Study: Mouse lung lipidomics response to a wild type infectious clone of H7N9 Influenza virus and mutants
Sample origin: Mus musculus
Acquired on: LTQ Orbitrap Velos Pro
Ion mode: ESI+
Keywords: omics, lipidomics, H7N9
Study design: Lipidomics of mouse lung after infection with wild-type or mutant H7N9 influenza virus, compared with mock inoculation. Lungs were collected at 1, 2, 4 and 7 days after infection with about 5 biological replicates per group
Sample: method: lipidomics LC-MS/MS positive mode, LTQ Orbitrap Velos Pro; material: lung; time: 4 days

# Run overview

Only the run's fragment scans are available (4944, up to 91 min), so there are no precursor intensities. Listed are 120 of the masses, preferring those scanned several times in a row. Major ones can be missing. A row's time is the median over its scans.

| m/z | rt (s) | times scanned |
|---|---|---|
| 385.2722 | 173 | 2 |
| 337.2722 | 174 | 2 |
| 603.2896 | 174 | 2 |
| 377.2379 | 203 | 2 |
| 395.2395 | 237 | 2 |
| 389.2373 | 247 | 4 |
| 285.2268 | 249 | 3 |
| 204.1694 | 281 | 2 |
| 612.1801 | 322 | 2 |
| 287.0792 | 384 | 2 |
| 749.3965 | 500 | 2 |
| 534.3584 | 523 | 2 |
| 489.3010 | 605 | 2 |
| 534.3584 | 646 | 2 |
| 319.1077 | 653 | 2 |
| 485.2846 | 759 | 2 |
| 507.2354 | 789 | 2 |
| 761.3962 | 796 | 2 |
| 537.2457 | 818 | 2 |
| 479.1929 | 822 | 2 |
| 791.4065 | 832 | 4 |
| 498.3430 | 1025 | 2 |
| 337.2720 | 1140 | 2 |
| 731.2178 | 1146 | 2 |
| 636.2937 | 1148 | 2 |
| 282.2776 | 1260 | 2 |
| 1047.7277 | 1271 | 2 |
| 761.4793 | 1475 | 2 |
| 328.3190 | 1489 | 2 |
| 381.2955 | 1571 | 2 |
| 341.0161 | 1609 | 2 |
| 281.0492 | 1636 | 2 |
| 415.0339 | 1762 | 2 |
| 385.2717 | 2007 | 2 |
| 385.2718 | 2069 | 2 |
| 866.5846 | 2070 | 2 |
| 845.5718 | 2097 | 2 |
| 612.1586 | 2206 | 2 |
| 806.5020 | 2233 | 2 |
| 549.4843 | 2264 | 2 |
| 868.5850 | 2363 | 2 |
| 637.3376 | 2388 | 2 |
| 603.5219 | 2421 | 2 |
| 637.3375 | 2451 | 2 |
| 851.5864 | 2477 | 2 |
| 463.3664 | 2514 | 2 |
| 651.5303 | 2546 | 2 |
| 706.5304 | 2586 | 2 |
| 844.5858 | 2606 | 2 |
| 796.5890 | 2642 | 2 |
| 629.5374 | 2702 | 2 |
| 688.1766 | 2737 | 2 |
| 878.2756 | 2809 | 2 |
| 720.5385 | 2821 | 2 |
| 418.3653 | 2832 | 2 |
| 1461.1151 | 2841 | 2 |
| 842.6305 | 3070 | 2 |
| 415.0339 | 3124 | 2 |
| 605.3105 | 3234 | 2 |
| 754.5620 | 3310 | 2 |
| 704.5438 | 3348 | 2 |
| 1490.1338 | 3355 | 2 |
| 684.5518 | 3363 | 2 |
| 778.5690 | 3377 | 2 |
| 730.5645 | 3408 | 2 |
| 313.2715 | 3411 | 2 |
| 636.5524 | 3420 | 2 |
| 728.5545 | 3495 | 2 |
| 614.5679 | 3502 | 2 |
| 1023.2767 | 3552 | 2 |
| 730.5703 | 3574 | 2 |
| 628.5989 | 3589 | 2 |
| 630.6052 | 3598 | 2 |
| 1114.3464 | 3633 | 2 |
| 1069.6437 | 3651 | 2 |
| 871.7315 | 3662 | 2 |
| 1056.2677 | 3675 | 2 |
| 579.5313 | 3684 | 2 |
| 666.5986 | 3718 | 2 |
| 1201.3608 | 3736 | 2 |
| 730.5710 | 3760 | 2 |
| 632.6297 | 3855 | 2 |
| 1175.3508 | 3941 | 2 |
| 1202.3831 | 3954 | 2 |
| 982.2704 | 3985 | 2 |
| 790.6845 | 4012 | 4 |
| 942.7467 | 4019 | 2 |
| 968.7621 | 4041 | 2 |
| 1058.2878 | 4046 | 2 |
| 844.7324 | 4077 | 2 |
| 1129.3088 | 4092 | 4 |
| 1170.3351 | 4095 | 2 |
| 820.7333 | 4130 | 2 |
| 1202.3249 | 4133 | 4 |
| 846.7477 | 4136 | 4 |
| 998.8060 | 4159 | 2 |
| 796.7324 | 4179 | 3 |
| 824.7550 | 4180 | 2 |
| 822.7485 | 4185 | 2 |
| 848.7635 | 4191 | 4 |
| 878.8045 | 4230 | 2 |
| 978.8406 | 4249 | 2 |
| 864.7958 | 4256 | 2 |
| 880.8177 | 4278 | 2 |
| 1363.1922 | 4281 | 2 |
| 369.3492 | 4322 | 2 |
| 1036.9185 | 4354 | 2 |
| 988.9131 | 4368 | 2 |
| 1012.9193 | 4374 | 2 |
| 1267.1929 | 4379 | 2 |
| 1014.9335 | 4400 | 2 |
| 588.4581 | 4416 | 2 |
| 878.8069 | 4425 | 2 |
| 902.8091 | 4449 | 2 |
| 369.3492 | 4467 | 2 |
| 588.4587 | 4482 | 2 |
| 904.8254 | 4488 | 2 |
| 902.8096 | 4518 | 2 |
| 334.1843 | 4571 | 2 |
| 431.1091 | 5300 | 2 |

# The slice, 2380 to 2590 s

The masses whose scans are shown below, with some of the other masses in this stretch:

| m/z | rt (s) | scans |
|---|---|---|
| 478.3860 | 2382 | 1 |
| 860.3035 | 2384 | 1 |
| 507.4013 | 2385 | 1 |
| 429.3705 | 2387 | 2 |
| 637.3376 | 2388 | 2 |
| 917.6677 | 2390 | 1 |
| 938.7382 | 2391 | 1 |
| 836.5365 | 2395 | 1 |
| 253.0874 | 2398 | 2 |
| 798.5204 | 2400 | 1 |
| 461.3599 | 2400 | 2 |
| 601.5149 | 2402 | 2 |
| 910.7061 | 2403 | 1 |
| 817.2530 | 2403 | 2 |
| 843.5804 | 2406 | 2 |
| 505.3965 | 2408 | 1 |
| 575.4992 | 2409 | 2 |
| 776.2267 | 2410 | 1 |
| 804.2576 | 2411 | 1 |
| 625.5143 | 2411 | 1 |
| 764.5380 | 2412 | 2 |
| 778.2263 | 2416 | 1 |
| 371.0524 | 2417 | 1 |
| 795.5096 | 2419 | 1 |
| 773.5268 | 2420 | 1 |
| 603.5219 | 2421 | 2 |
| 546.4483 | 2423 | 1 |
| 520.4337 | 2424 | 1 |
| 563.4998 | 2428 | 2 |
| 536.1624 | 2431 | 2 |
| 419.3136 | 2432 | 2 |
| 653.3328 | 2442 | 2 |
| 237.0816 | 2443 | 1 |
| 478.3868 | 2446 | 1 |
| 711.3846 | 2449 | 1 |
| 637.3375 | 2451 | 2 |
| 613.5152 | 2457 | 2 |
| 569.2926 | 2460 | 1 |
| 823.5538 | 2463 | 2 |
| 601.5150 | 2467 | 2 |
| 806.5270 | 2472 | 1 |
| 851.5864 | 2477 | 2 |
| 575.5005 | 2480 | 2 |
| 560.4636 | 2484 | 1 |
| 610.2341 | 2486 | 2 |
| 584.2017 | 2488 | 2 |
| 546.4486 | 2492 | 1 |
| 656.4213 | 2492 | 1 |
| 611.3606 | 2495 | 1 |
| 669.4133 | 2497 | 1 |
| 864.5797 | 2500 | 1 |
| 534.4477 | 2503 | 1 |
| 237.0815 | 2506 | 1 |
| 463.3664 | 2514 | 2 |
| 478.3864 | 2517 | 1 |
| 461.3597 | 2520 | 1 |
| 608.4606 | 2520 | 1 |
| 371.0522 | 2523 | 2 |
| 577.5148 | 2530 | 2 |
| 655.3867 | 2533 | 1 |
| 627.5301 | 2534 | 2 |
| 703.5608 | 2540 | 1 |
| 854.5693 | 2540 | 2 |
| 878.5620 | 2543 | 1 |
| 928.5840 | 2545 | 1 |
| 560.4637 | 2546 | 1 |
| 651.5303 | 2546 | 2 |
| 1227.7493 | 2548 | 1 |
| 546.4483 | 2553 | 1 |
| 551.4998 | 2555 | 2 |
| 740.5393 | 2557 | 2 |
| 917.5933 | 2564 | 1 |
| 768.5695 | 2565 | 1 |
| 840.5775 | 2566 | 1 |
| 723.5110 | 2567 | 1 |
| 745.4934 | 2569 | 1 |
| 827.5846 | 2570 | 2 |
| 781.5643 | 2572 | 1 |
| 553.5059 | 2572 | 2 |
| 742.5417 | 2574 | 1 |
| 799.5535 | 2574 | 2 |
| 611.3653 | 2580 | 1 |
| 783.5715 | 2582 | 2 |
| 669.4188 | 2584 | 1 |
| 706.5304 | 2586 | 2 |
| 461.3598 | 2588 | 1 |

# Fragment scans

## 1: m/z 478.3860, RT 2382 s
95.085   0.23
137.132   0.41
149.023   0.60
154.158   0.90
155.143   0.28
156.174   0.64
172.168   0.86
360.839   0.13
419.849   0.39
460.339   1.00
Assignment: Best ion formula, uncertain: C29H52NO4+. This ion alone may not settle the call. (p = 0.79).
Peak assignments:
- 172.168: C10H22NO+
- 156.174: C10H22N+
- 155.143: C10H19O+
- 154.158: C10H20N+
- 149.023: C8H5O3+
- 137.132: C10H17+
- 95.085: C7H11+

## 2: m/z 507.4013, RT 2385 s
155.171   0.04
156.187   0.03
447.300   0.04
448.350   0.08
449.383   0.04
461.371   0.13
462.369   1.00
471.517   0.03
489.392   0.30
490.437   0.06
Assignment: Best ion formula, uncertain: C31H55O5+. (p = 0.54).
Peak assignments:
- 489.392: C31H53O4+ loss of H2O
- 462.369: C29H50O4+•

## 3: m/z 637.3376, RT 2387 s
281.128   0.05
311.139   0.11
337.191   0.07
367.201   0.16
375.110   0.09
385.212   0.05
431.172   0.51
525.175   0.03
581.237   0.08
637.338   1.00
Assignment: Tentative formulas, best first: C34H55O7P2+ 0.48.

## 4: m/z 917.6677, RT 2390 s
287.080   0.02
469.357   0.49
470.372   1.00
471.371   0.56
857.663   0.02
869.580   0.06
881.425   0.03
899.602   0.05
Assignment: Best ion formula, uncertain: C56H92NaO8+. What was isolated is the M+2 isotope of that ion.

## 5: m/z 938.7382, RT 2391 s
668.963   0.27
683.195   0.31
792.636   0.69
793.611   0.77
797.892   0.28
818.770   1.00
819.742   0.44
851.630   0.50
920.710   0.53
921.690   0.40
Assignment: Best ion formula, uncertain: C58H100NO8+. This ion alone may not settle the call.

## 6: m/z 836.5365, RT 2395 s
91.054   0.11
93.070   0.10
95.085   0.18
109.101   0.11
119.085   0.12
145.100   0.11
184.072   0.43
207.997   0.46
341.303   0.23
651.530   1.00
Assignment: [M+H]+ of PS 40:6, C46H78NO10P (rule-based lipid annotation). Only the total of carbons and double bonds is known.
Peak assignments:
- 341.303: C21H41O3+
- 145.100: C11H13+
- 119.085: C9H11+
- 109.101: C8H13+
- 95.085: C7H11+
- 93.070: C7H9+
- 91.054: C7H7+

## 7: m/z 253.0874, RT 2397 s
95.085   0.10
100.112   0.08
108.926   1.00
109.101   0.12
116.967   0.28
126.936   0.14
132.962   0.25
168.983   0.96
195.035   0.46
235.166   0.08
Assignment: Fragments with one fitting formula: 109.101 C8H13+, 95.085 C7H11+.

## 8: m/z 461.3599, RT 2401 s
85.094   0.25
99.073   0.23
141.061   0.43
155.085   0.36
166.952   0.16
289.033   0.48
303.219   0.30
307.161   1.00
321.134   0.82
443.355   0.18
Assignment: Composition C29H49O4+; not identified further. A better scan would help confirm this. Much of the strong signal is not assigned to this ion.

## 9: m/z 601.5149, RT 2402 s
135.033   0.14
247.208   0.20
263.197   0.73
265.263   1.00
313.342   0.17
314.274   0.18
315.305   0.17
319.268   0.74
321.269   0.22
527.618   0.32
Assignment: Best ion formula, uncertain: C39H69O4+. A better scan would help confirm this. Much of the strong signal is not assigned to this ion.

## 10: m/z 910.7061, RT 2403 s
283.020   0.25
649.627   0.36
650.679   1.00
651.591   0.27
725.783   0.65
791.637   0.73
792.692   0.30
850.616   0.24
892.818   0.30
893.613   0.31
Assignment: Best ion formula, uncertain: C56H96NO8+. This ion alone may not settle the call.

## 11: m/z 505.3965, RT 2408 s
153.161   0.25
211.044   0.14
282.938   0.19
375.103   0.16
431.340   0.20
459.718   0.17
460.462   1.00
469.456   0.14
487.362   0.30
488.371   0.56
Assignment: Best ion formula, uncertain: C30H53N2O4+. Much of the strong signal is not assigned to this ion.

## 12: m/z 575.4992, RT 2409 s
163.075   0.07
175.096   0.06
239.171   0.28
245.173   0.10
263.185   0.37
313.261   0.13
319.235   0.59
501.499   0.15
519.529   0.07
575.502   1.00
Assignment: Composition C37H67O4+; not identified further. A better scan would help confirm this. Much of the strong signal is not assigned to this ion.

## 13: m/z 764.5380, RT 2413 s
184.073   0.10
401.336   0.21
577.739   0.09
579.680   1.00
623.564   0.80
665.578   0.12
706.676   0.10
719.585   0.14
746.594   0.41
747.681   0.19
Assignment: Best ion formula, uncertain: C40H79NO10P+. Much of the strong signal is not assigned to this ion.

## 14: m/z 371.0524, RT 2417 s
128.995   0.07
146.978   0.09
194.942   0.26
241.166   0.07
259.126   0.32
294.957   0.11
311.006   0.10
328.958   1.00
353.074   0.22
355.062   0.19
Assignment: Reads as metal adduct ion. A better scan would help confirm this. (p = 0.72)

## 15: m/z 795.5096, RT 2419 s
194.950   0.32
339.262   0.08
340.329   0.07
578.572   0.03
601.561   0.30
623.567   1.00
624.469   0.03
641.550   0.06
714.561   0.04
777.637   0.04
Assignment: Best ion formula, uncertain: C44H76O10P+. A better scan would help confirm this.

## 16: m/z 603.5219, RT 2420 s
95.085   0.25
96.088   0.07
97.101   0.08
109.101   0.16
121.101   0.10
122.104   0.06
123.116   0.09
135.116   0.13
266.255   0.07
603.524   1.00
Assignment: Best ion formula, uncertain: C39H69O4+.

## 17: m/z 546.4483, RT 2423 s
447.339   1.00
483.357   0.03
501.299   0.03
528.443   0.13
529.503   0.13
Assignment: Best ion formula, uncertain: C34H60NO4+. A better scan would help confirm this.

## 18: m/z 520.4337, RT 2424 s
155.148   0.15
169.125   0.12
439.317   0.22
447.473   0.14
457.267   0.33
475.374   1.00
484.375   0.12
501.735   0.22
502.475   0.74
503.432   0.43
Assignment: Best ion formula, uncertain: C32H58NO4+. Much of the strong signal is not assigned to this ion.

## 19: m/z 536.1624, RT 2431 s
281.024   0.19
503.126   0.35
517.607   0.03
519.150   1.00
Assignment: Reads as siloxane background ion. A better scan would help confirm this. (p = 0.93)

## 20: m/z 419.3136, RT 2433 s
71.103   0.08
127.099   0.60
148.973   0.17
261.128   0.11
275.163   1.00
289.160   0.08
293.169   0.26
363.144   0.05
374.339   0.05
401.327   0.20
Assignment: Best ion formula, uncertain: C26H43O4+. Much of the strong signal is not assigned to this ion.

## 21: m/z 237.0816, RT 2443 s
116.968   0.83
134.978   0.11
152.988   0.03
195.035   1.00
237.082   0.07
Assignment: Reads as inorganic or metal-containing ion. (p = 0.93)

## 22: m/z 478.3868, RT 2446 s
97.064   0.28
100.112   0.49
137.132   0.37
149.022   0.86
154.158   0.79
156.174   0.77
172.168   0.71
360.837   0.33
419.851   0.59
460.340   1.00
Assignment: Best ion formula, uncertain: C29H52NO4+. This ion alone may not settle the call. (p = 0.67).
Peak assignments:
- 172.168: C10H22NO+
- 156.174: C10H22N+
- 154.158: C10H20N+
- 149.022: C8H5O3+
- 137.132: C10H17+
- 97.064: C6H9O+

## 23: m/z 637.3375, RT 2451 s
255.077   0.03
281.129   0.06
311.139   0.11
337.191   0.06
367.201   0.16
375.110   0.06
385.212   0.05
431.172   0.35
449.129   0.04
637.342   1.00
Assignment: Tentative formulas, best first: C34H55O7P2+ 0.62. Top candidate: [M+H]+ of C34H54O7P2. Assuming C34H55O7P2+: assigned product ions: 431.172 C20H33O6P2+, 375.110 C16H25O6P2+, 367.201 C20H32O4P+, 337.191 C19H30O3P+, 311.139 C16H24O4P+, 281.129 C15H22O3P+, 255.077 C12H16O4P+.

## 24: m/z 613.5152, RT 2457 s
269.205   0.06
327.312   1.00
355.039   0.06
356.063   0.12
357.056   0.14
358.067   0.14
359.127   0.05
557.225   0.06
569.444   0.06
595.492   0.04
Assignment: Best ion formula, uncertain: C40H69O4+. A better scan would help confirm this. Much of the strong signal is not assigned to this ion.

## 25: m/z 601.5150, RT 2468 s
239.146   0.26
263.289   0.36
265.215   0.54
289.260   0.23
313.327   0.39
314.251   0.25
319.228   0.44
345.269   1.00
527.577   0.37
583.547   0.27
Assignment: Best ion formula, uncertain: C39H69O4+. Much of the strong signal is not assigned to this ion.

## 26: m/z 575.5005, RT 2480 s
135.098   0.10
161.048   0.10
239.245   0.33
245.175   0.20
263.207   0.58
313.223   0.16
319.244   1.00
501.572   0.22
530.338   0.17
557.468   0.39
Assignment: Composition C37H67O4+; not identified further. A better scan would help confirm this. Much of the strong signal is not assigned to this ion.

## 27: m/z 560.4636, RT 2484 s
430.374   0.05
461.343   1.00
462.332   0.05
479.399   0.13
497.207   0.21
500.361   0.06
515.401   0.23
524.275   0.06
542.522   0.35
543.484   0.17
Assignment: Best ion formula, uncertain: C35H62NO4+. A better scan would help confirm this. Much of the strong signal is not assigned to this ion.

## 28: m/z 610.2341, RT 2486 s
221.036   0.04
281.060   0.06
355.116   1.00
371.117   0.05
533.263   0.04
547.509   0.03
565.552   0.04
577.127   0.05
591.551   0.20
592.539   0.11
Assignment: Reads as siloxane background ion. A better scan would help confirm this. (p = 0.93)

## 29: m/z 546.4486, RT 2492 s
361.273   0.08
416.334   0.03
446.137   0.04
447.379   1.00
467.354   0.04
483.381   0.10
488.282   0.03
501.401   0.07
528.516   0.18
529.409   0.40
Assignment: Best ion formula, uncertain: C34H60NO4+. (p = 0.52).
Peak assignments:
- 483.381: C32H51O3+
- 447.379: C29H51O3+ loss of C5H9NO
- 361.273: C23H37O3+ loss of C11H23NO

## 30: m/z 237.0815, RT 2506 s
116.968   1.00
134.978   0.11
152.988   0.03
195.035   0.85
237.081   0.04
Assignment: Reads as inorganic or metal-containing ion. (p = 0.93)

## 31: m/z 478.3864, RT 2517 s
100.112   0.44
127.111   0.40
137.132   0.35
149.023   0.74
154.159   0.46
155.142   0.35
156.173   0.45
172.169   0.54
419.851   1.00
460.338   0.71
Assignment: Best ion formula, uncertain: C29H52NO4+. A better scan would help confirm this.

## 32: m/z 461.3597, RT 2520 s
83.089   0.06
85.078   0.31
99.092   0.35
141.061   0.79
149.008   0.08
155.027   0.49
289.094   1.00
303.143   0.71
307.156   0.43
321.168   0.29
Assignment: Best ion formula, uncertain: C29H49O4+. This ion alone may not settle the call. Much of the strong signal is not assigned to this ion.

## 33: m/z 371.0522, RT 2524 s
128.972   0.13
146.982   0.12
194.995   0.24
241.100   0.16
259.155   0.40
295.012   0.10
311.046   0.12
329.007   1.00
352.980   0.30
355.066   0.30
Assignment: Reads as metal adduct ion. A better scan would help confirm this. (p = 0.76)

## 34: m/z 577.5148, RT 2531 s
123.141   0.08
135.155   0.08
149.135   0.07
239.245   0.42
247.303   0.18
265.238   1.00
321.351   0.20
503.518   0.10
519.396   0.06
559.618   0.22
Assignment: Composition C37H69O4+; not identified further. A better scan would help confirm this.

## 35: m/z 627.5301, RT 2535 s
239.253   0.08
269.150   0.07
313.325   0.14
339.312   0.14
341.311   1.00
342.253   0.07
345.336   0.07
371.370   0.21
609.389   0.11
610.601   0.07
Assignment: Composition C41H71O4+; not identified further. A better scan would help confirm this. Much of the strong signal is not assigned to this ion.

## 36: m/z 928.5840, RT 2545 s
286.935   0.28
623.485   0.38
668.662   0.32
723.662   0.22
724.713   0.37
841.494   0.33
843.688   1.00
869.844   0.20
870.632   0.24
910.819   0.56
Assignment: Best ion formula, uncertain: C49H87NO13P+. This ion alone may not settle the call. Much of the strong signal is not assigned to this ion.

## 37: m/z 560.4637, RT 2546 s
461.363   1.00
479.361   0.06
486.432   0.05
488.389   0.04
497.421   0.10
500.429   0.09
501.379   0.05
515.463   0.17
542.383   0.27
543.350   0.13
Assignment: Tentative formulas, best first: C35H62NO4+ 0.23.

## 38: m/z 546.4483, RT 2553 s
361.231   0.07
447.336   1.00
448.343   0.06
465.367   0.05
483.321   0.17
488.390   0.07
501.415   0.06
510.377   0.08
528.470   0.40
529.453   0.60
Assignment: Best ion formula, uncertain: C34H60NO4+. A better scan would help confirm this.

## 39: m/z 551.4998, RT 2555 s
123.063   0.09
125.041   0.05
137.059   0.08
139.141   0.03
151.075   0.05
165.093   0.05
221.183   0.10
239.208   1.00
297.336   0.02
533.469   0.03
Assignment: Composition C35H67O4+; not identified further. A better scan would help confirm this.

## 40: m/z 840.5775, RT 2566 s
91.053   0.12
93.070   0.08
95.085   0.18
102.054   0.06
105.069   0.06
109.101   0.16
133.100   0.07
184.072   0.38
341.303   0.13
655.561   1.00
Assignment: Fragments with one fitting formula: 133.100 C10H13+, 109.101 C8H13+, 105.069 C8H9+, 102.054 C4H8NO2+, 95.085 C7H11+, 93.070 C7H9+, 91.053 C7H7+.

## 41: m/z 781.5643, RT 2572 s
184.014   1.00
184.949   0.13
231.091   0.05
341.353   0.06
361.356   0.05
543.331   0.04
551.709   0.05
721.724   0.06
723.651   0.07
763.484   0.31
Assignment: Tentatively the lipid PS 34:0 (C40H78NO10P, [M+NH4]+). (p = 0.59).
Peak assignments:
- 361.356: C24H45N2+
- 231.091: C16H11N2+

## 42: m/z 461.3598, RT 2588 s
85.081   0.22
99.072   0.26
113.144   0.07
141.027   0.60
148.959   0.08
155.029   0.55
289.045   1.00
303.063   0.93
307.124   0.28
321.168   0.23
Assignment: Best ion formula, uncertain: C29H49O4+. This ion alone may not settle the call. Much of the strong signal is not assigned to this ion.

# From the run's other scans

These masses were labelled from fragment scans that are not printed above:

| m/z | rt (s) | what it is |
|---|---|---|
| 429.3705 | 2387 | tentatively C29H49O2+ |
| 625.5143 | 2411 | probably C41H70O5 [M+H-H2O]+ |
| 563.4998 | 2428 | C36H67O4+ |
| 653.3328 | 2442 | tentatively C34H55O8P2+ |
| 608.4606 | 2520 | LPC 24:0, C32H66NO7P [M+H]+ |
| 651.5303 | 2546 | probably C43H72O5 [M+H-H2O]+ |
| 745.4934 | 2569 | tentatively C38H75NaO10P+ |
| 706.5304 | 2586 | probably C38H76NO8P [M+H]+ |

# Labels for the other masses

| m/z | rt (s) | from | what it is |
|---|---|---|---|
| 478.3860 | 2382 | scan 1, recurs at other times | tentatively C29H52NO4+ (perhaps background, or a peak's tail) |
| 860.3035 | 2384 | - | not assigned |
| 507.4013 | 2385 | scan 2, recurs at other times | tentatively C31H55O5+ (perhaps background, or a peak's tail) |
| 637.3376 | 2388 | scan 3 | not assigned |
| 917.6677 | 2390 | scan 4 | perhaps an isotope peak of C56H92NaO8+ |
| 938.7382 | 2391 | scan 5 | tentatively C58H100NO8+ |
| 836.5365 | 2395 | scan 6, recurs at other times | PS 40:6, C46H78NO10P [M+H]+ (perhaps background, or a peak's tail) |
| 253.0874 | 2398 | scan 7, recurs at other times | not assigned (perhaps background, or a peak's tail) |
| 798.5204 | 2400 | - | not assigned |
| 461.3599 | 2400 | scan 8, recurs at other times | probably C29H49O4+ (the spectrum may be mixed) (perhaps background, or a peak's tail) |
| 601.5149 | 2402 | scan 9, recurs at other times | tentatively C39H69O4+ (the spectrum may be mixed) (perhaps background, or a peak's tail) |
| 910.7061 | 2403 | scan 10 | tentatively C56H96NO8+ |
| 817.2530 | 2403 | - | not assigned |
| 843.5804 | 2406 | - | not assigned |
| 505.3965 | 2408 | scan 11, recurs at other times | tentatively C30H53N2O4+ (the spectrum may be mixed) (perhaps background, or a peak's tail) |
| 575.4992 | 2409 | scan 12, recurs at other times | probably C37H67O4+ (the spectrum may be mixed) (perhaps background, or a peak's tail) |
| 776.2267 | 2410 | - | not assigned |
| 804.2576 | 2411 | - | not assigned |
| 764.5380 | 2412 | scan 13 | tentatively C40H79NO10P+ (the spectrum may be mixed) |
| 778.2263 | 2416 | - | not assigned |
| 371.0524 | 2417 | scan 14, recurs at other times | probably a metal adduct ion (perhaps background, or a peak's tail) |
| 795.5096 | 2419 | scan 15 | tentatively C44H76O10P+ |
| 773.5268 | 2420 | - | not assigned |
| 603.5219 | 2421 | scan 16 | perhaps an isotope peak of C39H69O4+ |
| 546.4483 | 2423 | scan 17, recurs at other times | tentatively C34H60NO4+ (perhaps background, or a peak's tail) |
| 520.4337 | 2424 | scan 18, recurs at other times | tentatively C32H58NO4+ (the spectrum may be mixed) (perhaps background, or a peak's tail) |
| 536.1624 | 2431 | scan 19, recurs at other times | probably a siloxane background ion (perhaps background, or a peak's tail) |
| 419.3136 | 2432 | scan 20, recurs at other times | tentatively C26H43O4+ (the spectrum may be mixed) (perhaps background, or a peak's tail) |
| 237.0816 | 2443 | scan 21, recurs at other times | probably an inorganic or metal-containing ion (perhaps background, or a peak's tail) |
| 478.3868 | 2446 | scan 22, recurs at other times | tentatively C29H52NO4+ (perhaps background, or a peak's tail) |
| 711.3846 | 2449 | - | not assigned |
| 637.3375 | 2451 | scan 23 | not assigned |
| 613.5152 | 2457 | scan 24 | tentatively C40H69O4+ (the spectrum may be mixed) |
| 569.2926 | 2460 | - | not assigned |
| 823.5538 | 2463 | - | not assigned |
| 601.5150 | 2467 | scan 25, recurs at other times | tentatively C39H69O4+ (the spectrum may be mixed) (perhaps background, or a peak's tail) |
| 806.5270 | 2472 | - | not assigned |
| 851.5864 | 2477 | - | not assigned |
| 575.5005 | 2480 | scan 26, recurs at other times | probably C37H67O4+ (the spectrum may be mixed) (perhaps background, or a peak's tail) |
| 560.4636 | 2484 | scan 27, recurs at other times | tentatively C35H62NO4+ (the spectrum may be mixed) (perhaps background, or a peak's tail) |
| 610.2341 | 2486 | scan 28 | probably a siloxane background ion |
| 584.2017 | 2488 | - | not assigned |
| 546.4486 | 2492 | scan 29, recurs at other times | tentatively C34H60NO4+ (perhaps background, or a peak's tail) |
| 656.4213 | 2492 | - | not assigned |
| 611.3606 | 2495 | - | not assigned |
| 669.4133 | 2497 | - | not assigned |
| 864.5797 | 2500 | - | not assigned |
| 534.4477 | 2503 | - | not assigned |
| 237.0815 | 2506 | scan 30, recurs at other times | probably an inorganic or metal-containing ion (perhaps background, or a peak's tail) |
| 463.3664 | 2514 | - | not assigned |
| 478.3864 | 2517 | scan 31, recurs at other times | tentatively C29H52NO4+ (perhaps background, or a peak's tail) |
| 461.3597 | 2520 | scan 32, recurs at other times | tentatively C29H49O4+ (the spectrum may be mixed) (perhaps background, or a peak's tail) |
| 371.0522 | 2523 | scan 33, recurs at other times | probably a metal adduct ion (perhaps background, or a peak's tail) |
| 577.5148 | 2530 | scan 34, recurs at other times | probably C37H69O4+ (perhaps background, or a peak's tail) |
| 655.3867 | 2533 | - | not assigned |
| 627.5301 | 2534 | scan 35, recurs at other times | probably C41H71O4+ (the spectrum may be mixed) (perhaps background, or a peak's tail) |
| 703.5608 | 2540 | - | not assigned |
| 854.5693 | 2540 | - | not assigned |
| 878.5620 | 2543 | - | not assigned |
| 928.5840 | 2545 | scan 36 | tentatively C49H87NO13P+ (the spectrum may be mixed) |
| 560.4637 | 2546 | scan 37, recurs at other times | not assigned (perhaps background, or a peak's tail) |
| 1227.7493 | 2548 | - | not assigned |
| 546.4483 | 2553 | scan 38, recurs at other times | tentatively C34H60NO4+ (perhaps background, or a peak's tail) |
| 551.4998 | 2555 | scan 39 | probably C35H67O4+ |
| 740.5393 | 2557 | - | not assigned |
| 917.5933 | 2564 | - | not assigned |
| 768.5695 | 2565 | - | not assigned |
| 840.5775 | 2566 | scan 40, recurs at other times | not assigned (perhaps background, or a peak's tail) |
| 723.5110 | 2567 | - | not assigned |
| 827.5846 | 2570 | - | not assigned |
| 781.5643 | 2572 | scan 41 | tentatively PS 34:0, C40H78NO10P [M+NH4]+ |
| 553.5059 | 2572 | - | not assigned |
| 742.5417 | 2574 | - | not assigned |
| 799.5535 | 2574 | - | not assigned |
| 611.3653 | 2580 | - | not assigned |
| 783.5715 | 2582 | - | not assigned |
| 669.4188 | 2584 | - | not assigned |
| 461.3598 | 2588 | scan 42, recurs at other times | tentatively C29H49O4+ (the spectrum may be mixed) (perhaps background, or a peak's tail) |